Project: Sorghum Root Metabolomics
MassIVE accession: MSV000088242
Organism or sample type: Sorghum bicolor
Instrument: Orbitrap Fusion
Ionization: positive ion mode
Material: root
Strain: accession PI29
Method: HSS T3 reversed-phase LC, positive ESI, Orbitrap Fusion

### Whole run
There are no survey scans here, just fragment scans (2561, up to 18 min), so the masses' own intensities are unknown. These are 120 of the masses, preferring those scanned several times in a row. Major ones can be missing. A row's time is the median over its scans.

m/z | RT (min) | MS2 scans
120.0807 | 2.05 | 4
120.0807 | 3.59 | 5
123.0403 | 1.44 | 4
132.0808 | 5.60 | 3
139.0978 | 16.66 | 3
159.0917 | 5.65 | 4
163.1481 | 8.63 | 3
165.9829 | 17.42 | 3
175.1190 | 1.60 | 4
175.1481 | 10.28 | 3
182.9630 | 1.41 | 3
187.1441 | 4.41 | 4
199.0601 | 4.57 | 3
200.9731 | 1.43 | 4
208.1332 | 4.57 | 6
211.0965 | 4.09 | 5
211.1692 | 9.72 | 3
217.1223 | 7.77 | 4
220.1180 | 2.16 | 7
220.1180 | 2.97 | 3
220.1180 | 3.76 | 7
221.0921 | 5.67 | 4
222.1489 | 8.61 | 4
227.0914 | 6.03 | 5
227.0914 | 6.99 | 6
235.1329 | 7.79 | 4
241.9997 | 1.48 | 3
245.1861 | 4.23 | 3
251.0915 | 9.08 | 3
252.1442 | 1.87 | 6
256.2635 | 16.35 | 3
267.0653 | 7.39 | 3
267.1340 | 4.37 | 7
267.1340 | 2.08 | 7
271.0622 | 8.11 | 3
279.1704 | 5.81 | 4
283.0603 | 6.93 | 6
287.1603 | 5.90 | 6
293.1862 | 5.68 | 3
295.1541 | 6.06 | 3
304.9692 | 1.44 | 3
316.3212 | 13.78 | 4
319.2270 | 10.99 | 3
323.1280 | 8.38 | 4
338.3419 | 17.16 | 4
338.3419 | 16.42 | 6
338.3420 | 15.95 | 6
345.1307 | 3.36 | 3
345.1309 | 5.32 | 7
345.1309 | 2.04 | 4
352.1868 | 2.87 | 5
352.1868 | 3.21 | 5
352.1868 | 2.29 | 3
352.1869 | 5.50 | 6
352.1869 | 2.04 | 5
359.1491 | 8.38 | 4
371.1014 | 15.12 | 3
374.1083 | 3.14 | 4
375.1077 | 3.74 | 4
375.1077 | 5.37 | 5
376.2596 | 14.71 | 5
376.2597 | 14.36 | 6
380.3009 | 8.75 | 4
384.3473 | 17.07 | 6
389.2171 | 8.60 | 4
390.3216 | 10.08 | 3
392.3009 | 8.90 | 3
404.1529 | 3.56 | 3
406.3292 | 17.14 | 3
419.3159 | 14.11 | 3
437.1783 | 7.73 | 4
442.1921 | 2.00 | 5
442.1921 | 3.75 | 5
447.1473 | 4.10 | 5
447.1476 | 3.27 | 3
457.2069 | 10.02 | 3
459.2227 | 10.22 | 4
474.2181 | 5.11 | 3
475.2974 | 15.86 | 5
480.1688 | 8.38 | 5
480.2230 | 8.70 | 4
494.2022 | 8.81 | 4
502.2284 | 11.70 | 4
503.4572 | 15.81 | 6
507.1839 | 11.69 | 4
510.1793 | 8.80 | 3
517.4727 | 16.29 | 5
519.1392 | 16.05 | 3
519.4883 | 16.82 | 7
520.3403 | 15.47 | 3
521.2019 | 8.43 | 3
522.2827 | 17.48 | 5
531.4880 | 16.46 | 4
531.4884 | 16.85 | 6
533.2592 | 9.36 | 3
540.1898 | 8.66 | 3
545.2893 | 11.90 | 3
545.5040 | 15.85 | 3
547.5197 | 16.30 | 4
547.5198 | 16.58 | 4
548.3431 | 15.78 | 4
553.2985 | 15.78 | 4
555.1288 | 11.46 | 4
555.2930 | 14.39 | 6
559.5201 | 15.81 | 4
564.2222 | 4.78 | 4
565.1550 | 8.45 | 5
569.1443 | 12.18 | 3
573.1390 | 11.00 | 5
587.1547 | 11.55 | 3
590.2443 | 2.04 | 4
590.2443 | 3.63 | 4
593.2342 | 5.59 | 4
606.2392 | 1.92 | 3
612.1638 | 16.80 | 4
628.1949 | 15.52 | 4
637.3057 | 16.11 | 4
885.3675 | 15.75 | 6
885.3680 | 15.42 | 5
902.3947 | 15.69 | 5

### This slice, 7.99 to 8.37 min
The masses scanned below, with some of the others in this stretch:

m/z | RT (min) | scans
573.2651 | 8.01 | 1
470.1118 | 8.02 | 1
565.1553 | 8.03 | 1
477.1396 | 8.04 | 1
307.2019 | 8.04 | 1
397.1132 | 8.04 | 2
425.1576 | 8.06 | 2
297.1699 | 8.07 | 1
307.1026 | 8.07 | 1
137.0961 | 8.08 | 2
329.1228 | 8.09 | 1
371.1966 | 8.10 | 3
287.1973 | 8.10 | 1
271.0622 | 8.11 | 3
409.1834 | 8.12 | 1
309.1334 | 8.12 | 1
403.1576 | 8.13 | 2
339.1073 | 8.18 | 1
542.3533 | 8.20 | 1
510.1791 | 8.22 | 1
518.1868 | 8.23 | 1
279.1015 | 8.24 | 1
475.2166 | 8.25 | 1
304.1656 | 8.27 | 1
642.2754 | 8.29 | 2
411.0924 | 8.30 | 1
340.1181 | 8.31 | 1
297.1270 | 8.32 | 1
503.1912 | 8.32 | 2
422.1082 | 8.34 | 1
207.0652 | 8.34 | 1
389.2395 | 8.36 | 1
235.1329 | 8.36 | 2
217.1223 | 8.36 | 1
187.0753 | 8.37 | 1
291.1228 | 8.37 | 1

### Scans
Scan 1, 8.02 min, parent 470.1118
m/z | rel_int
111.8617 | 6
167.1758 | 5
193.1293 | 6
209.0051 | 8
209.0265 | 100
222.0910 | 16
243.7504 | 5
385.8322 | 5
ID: Formula candidates: C20H24NO10S+, score 0.36.

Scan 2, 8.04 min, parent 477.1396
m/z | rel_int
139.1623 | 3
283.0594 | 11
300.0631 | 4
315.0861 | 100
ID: [M+H]+ of C23H24O11; probably cirsimarin, COc1cc2oc(-c3ccc(OC4OC(CO)C(O)C(O)C4O)cc3)cc(=O)c2c(O)c1OC or a near isomer.
Peak formulas, by exact mass:
283.0594 C16H11O5+ (C7H14O6 lost)
315.0861 C17H15O6+ (C6H10O5 lost)

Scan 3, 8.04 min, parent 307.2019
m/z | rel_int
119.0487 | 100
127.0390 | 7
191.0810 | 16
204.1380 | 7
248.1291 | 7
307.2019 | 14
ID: C17H27N2O3+; most likely C17H26N2O3 as [M+H]+. No structure assigned. This scan alone may not settle the call.
Peak formulas, by exact mass:
119.0487 C8H7O+ (C9H20N2O2 lost)
127.0390 C6H7O3+ (C11H20N2 lost)
191.0810 C10H11N2O2+ (C7H16O lost)
204.1380 C13H18NO+ (C4H9NO2 lost)
307.2019 C17H27N2O3+ (precursor)

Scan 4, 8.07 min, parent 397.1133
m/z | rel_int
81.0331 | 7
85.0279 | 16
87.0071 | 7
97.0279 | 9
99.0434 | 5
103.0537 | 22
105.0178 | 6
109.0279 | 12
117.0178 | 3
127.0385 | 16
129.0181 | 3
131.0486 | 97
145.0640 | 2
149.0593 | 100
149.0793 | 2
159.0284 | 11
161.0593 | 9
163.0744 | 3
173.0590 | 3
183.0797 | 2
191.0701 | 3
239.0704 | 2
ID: C18H21O10+; most likely C18H20O10 as [M+H]+. No structure assigned.
Ranked candidates for C18H20O10 [M+H]+:
O=C(O)CC(=O)OCC1OC(OC(=O)C=Cc2ccccc2)C(O)C(O)C1O (in silico): 17%
not listed: 83%
Peak formulas, by exact mass:
81.0331 C5H5O+
85.0279 C4H5O2+
87.0071 C3H3O3+
97.0279 C5H5O2+
99.0434 C5H7O2+
103.0537 C8H7+
105.0178 C3H5O4+
109.0279 C6H5O2+
127.0385 C6H7O3+
131.0486 C9H7O+
149.0593 C9H9O2+
159.0284 C6H7O5+
161.0593 C10H9O2+

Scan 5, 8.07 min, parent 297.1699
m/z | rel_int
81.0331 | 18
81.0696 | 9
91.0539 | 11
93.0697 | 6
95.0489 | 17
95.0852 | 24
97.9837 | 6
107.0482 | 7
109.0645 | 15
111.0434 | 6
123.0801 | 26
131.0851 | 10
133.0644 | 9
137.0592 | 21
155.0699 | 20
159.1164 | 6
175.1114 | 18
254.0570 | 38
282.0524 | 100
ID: Tentative composition C16H25O5+. This spectrum alone may not be enough to confirm it.
Peak formulas, by exact mass:
81.0331 C5H5O+
81.0696 C6H9+
91.0539 C7H7+
93.0697 C7H9+
95.0489 C6H7O+
95.0852 C7H11+
107.0482 C7H7O+ (C9H18O4 lost)
109.0645 C7H9O+ (C9H16O4 lost)
111.0434 C6H7O2+ (C10H18O3 lost)
123.0801 C8H11O+ (C8H14O4 lost)
131.0851 C10H11+ (C6H14O5 lost)
133.0644 C9H9O+ (C7H16O4 lost)
137.0592 C8H9O2+ (C8H16O3 lost)
155.0699 C8H11O3+ (C8H14O2 lost)
159.1164 C12H15+ (C4H10O5 lost)
175.1114 C12H15O+ (C4H10O4 lost)

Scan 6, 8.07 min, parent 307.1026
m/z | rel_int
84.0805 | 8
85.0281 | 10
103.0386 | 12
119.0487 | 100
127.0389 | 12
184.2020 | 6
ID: Tentative composition C12H19O9+. This spectrum alone may not be enough to confirm it.
Ranked candidates for C12H20O10 [M+H-H2O]+:
CC(O)(CC(=O)O)CC(=O)OCC1OC(O)C(O)C(O)C1O: 24%
OCC1=CC(O)C(O)C(OC2C(CO)OC(O)C(O)C2O)O1: 3%
not listed: 73%
Peak formulas, by exact mass:
85.0281 C4H5O2+
103.0386 C4H7O3+
119.0487 C8H7O+
127.0389 C6H7O3+ (C6H12O6 lost)

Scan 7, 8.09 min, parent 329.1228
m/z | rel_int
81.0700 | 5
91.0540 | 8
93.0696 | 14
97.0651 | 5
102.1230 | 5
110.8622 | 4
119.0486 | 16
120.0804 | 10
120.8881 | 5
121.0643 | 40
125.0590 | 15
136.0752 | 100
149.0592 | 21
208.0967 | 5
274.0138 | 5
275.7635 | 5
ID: Mass differences fit C6H12O6 to 149.0592. Small ions: 136.0752 C8H10NO+, 125.0590 C7H9O2+, 121.0643 C8H9O+, 120.0804 C8H10N+, 93.0696 C7H9+, 91.0540 C7H7+, 81.0700 C6H9+. Possible markers: 136.0752 (tyrosine immonium).

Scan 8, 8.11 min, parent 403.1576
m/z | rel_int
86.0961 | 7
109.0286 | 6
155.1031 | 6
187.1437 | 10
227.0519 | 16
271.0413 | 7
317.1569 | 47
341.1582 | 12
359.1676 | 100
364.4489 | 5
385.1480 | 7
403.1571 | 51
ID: C16H28NaO10+; most likely C16H28O10 as [M+Na]+. No structure assigned.

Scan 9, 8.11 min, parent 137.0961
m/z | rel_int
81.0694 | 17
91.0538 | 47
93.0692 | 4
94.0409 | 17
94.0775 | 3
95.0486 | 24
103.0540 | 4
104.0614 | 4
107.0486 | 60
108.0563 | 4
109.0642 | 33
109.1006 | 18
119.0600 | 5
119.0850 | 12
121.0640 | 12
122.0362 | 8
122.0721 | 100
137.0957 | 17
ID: The ion is C9H13O+.
Peak formulas, by exact mass:
81.0694 C6H9+ (C3H4O lost)
91.0538 C7H7+ (C2H6O lost)
94.0409 C6H6O+•
95.0486 C6H7O+ (C3H6 lost)
107.0486 C7H7O+ (C2H6 lost)
109.0642 C7H9O+ (C2H4 lost)
109.1006 C8H13+ (CO lost)
119.0850 C9H11+ (H2O lost)
121.0640 C8H9O+ (CH4 lost)
122.0721 C8H10O+•
137.0957 C9H13O+ (precursor)

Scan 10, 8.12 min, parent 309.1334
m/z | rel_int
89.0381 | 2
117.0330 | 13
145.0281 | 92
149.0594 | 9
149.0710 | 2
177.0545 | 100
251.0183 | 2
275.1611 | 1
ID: C16H21O6+; most likely C16H20O6 as [M+H]+. No structure assigned.
Ranked candidates for C16H20O6 [M+H]+:
COc1cc(C=CC(=O)OCCCCCC(=O)O)ccc1O: 9%
COc1cc(C=CC(=O)OC(CC(C)C)C(=O)O)ccc1O (in silico): 5%
not listed: 86%
Peak formulas, by exact mass:
117.0330 C8H5O+ (C8H16O5 lost)
145.0281 C9H5O2+ (C7H16O4 lost)
149.0594 C9H9O2+ (C7H12O4 lost)
177.0545 C10H9O3+ (C6H12O3 lost)

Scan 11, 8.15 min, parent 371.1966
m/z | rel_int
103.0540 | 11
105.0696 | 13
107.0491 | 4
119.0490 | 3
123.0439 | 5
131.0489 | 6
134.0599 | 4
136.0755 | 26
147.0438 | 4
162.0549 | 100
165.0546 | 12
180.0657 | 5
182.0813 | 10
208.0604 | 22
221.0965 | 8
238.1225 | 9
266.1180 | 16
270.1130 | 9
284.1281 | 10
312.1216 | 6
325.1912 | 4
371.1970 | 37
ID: The ion is C21H27N2O4+.
Peak formulas, by exact mass:
103.0540 C8H7+
105.0696 C8H9+
107.0491 C7H7O+
123.0439 C7H7O2+
131.0489 C9H7O+
134.0599 C8H8NO+
136.0755 C8H10NO+
147.0438 C9H7O2+
162.0549 C9H8NO2+
165.0546 C9H9O3+
180.0657 C9H10NO3+ (C12H17NO lost)
182.0813 C9H12NO3+ (C12H15NO lost)
208.0604 C10H10NO4+ (C11H17N lost)
238.1225 C16H16NO+ (C5H11NO3 lost)
284.1281 C17H18NO3+ (C4H9NO lost)
312.1216 C18H18NO4+ (C3H9N lost)
371.1970 C21H27N2O4+ (precursor)

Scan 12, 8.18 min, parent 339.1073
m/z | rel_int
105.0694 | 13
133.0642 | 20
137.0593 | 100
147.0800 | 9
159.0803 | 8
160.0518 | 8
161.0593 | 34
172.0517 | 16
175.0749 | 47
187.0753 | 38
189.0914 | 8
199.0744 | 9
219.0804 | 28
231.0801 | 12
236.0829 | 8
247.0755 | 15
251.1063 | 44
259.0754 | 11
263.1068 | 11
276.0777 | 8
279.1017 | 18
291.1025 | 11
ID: The ion is C16H19O8+. This scan alone may not settle the call.
Peak formulas, by exact mass:
105.0694 C8H9+
133.0642 C9H9O+
137.0593 C8H9O2+
147.0800 C10H11O+ (C6H8O7 lost)
159.0803 C11H11O+ (C5H8O7 lost)
161.0593 C10H9O2+ (C6H10O6 lost)
172.0517 C11H8O2+•
175.0749 C11H11O2+ (C5H8O6 lost)
187.0753 C12H11O2+ (C4H8O6 lost)
189.0914 C12H13O2+ (C4H6O6 lost)
199.0744 C13H11O2+ (C3H8O6 lost)

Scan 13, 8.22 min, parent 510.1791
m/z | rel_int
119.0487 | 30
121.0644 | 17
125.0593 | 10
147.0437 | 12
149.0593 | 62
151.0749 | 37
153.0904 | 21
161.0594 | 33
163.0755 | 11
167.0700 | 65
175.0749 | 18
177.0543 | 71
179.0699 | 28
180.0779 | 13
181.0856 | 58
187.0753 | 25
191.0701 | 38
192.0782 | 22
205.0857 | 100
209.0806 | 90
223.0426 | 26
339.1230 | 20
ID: Tentative composition C24H32NO9S+.
Peak formulas, by exact mass:
119.0487 C8H7O+
121.0644 C8H9O+
125.0593 C7H9O2+
147.0437 C9H7O2+
149.0593 C9H9O2+
151.0749 C9H11O2+
153.0904 C9H13O2+
161.0594 C10H9O2+
163.0755 C10H11O2+
167.0700 C9H11O3+
175.0749 C11H11O2+
177.0543 C10H9O3+
179.0699 C10H11O3+
180.0779 C10H12O3+•
181.0856 C10H13O3+
187.0753 C12H11O2+
191.0701 C11H11O3+
192.0782 C11H12O3+•
205.0857 C12H13O3+
209.0806 C11H13O4+
223.0426 C11H11O3S+

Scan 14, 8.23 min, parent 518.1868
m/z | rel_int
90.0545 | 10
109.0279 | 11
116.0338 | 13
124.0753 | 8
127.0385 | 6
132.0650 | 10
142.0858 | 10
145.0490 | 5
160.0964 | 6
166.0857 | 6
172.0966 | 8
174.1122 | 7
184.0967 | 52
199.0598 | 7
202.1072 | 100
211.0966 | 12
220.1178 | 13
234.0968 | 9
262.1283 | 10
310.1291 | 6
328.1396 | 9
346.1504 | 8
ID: C22H32NO13+; most likely C22H31NO13 as [M+H]+. No structure assigned.
Peak formulas, by exact mass:
90.0545 C3H8NO2+
109.0279 C6H5O2+
116.0338 C4H6NO3+
124.0753 C7H10NO+
127.0385 C6H7O3+
132.0650 C5H10NO3+
142.0858 C7H12NO2+
145.0490 C6H9O4+
160.0964 C7H14NO3+
166.0857 C9H12NO2+
172.0966 C8H14NO3+
174.1122 C8H16NO3+
184.0967 C9H14NO3+
199.0598 C9H11O5+
202.1072 C9H16NO4+
211.0966 C11H15O4+
220.1178 C9H18NO5+
234.0968 C9H16NO6+
262.1283 C11H20NO6+

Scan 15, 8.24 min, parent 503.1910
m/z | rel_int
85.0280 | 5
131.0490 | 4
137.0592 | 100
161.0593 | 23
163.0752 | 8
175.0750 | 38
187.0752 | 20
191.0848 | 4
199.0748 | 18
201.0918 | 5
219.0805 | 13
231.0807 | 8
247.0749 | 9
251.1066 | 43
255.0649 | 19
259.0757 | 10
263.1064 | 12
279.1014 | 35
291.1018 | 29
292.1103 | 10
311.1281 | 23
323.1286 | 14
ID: The ion is C26H31O10+.
Peak formulas, by exact mass:
85.0280 C4H5O2+
131.0490 C9H7O+
137.0592 C8H9O2+
161.0593 C10H9O2+
163.0752 C10H11O2+
175.0750 C11H11O2+
187.0752 C12H11O2+
191.0848 C15H11+
199.0748 C13H11O2+
219.0805 C16H11O+
247.0749 C17H11O2+
251.1066 C17H15O2+
255.0649 C15H11O4+
263.1064 C18H15O2+
279.1014 C18H15O3+

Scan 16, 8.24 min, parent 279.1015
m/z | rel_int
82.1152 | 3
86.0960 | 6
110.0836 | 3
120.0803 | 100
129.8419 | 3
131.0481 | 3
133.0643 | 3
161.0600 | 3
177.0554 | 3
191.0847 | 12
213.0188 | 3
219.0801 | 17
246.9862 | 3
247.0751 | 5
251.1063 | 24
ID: Mass differences fit CO to 251.1063, C2H4O2 to 219.0801. Small ions: 120.0803 C8H10N+, 86.0960 C5H12N+. Possible markers: 120.0803 (phenylalanine immonium).

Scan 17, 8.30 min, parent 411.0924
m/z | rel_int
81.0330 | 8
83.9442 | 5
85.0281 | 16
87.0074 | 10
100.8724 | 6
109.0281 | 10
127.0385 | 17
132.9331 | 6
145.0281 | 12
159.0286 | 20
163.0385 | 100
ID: The ion is C18H19O11+.
Peak formulas, by exact mass:
81.0330 C5H5O+
85.0281 C4H5O2+
87.0074 C3H3O3+
109.0281 C6H5O2+
127.0385 C6H7O3+
145.0281 C9H5O2+
159.0286 C6H7O5+
163.0385 C9H7O3+

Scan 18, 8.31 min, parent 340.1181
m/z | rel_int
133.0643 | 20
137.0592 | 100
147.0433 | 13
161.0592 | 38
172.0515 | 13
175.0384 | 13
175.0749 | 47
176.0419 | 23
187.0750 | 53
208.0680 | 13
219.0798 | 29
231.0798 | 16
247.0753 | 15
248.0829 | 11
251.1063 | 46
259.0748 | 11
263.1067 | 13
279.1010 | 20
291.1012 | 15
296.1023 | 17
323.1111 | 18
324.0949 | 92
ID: The ion is C19H18NO5+. This scan alone may not settle the call.
Peak formulas, by exact mass:
133.0643 C9H9O+
137.0592 C8H9O2+
147.0433 C9H7O2+ (C10H11NO3 lost)
161.0592 C10H9O2+ (C9H9NO3 lost)
172.0515 C11H8O2+•
175.0384 C10H7O3+ (C9H11NO2 lost)
175.0749 C11H11O2+ (C8H7NO3 lost)
187.0750 C12H11O2+ (C7H7NO3 lost)
219.0798 C16H11O+ (C3H7NO4 lost)
231.0798 C17H11O+ (C2H7NO4 lost)
247.0753 C17H11O2+ (C2H7NO3 lost)
248.0829 C17H12O2+•
251.1063 C17H15O2+ (C2H3NO3 lost)
259.0748 C18H11O2+
263.1067 C18H15O2+ (CH3NO3 lost)
279.1010 C18H15O3+ (CH3NO2 lost)

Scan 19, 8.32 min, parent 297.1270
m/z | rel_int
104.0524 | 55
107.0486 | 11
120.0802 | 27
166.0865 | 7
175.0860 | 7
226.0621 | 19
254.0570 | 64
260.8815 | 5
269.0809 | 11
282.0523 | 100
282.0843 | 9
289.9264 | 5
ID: The ion is C14H21N2O3S+. This scan alone may not settle the call. Much of the strong signal is not assigned to this ion.

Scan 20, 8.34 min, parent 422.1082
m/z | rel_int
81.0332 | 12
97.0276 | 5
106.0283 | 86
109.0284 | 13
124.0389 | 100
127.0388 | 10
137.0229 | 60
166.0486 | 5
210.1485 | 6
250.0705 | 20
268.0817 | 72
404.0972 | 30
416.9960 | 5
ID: C19H20NO10+; most likely C19H19NO10 as [M+H]+. No structure assigned.
Peak formulas, by exact mass:
81.0332 C5H5O+
97.0276 C5H5O2+
106.0283 C6H4NO+
109.0284 C6H5O2+
124.0389 C6H6NO2+
127.0388 C6H7O3+
137.0229 C7H5O3+
166.0486 C8H8NO3+
250.0705 C12H12NO5+ (C7H8O5 lost)
268.0817 C12H14NO6+ (C7H6O4 lost)
404.0972 C19H18NO9+ (H2O lost)

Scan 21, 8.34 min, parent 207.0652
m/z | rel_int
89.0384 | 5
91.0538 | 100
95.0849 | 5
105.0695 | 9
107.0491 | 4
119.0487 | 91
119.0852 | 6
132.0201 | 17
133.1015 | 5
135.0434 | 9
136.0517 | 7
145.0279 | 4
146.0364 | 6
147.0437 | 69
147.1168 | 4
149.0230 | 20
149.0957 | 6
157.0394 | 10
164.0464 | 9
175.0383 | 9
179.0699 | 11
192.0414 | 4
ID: The ion is C11H11O4+.
Peak formulas, by exact mass:
89.0384 C7H5+ (C4H6O4 lost)
91.0538 C7H7+ (C4H4O4 lost)
105.0695 C8H9+ (C3H2O4 lost)
119.0487 C8H7O+ (C3H4O3 lost)
119.0852 C9H11+ (C2O4 lost)
135.0434 C8H7O2+ (C3H4O2 lost)
145.0279 C9H5O2+ (C2H6O2 lost)
147.0437 C9H7O2+ (C2H4O2 lost)
149.0230 C8H5O3+ (C3H6O lost)
175.0383 C10H7O3+ (CH4O lost)
179.0699 C10H11O3+ (CO lost)

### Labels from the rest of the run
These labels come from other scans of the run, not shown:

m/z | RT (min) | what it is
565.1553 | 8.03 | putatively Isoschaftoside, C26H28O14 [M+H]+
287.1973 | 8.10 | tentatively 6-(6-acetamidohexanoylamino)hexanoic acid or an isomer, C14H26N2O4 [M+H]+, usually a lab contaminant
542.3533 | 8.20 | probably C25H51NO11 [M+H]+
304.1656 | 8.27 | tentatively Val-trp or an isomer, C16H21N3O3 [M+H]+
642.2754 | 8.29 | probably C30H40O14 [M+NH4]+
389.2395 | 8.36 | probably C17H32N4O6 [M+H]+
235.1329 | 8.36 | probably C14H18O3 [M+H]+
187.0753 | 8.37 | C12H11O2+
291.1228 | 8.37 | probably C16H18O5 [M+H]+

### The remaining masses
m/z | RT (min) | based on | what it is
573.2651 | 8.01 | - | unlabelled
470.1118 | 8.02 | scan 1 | unlabelled
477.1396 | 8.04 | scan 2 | likely cirsimarin or an isomer, C23H24O11 [M+H]+
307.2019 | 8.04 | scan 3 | probably C17H26N2O3 [M+H]+
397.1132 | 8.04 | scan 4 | probably C18H20O10 [M+H]+
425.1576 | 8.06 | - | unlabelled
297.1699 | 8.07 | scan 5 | tentatively C16H25O5+
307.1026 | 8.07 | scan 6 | tentatively C12H19O9+
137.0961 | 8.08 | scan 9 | C9H13O+
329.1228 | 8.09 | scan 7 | unlabelled
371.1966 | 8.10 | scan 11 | C21H27N2O4+
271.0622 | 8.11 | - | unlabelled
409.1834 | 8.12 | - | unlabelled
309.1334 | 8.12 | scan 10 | probably C16H20O6 [M+H]+
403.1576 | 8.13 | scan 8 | probably C16H28O10 [M+Na]+
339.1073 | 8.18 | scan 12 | probably C16H19O8+
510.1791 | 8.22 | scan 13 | tentatively C24H32NO9S+
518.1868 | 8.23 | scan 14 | probably C22H31NO13 [M+H]+
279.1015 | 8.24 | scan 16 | unlabelled
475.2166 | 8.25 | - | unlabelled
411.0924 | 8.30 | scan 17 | C18H19O11+
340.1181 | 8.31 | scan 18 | probably C19H18NO5+
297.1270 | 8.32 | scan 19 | probably C14H21N2O3S+ (the spectrum may be mixed)
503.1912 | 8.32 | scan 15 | C26H31O10+
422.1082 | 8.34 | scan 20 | probably C19H19NO10 [M+H]+
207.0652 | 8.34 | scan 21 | C11H11O4+
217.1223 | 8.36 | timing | probably [M+H-H2O]+ of the molecule that gives 235.1329 (C14H18O3)

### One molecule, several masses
- At 8.36 min, 2 masses probably come from one molecule, C14H18O3: 235.1329 [M+H]+ and 217.1223 [M+H-H2O]+.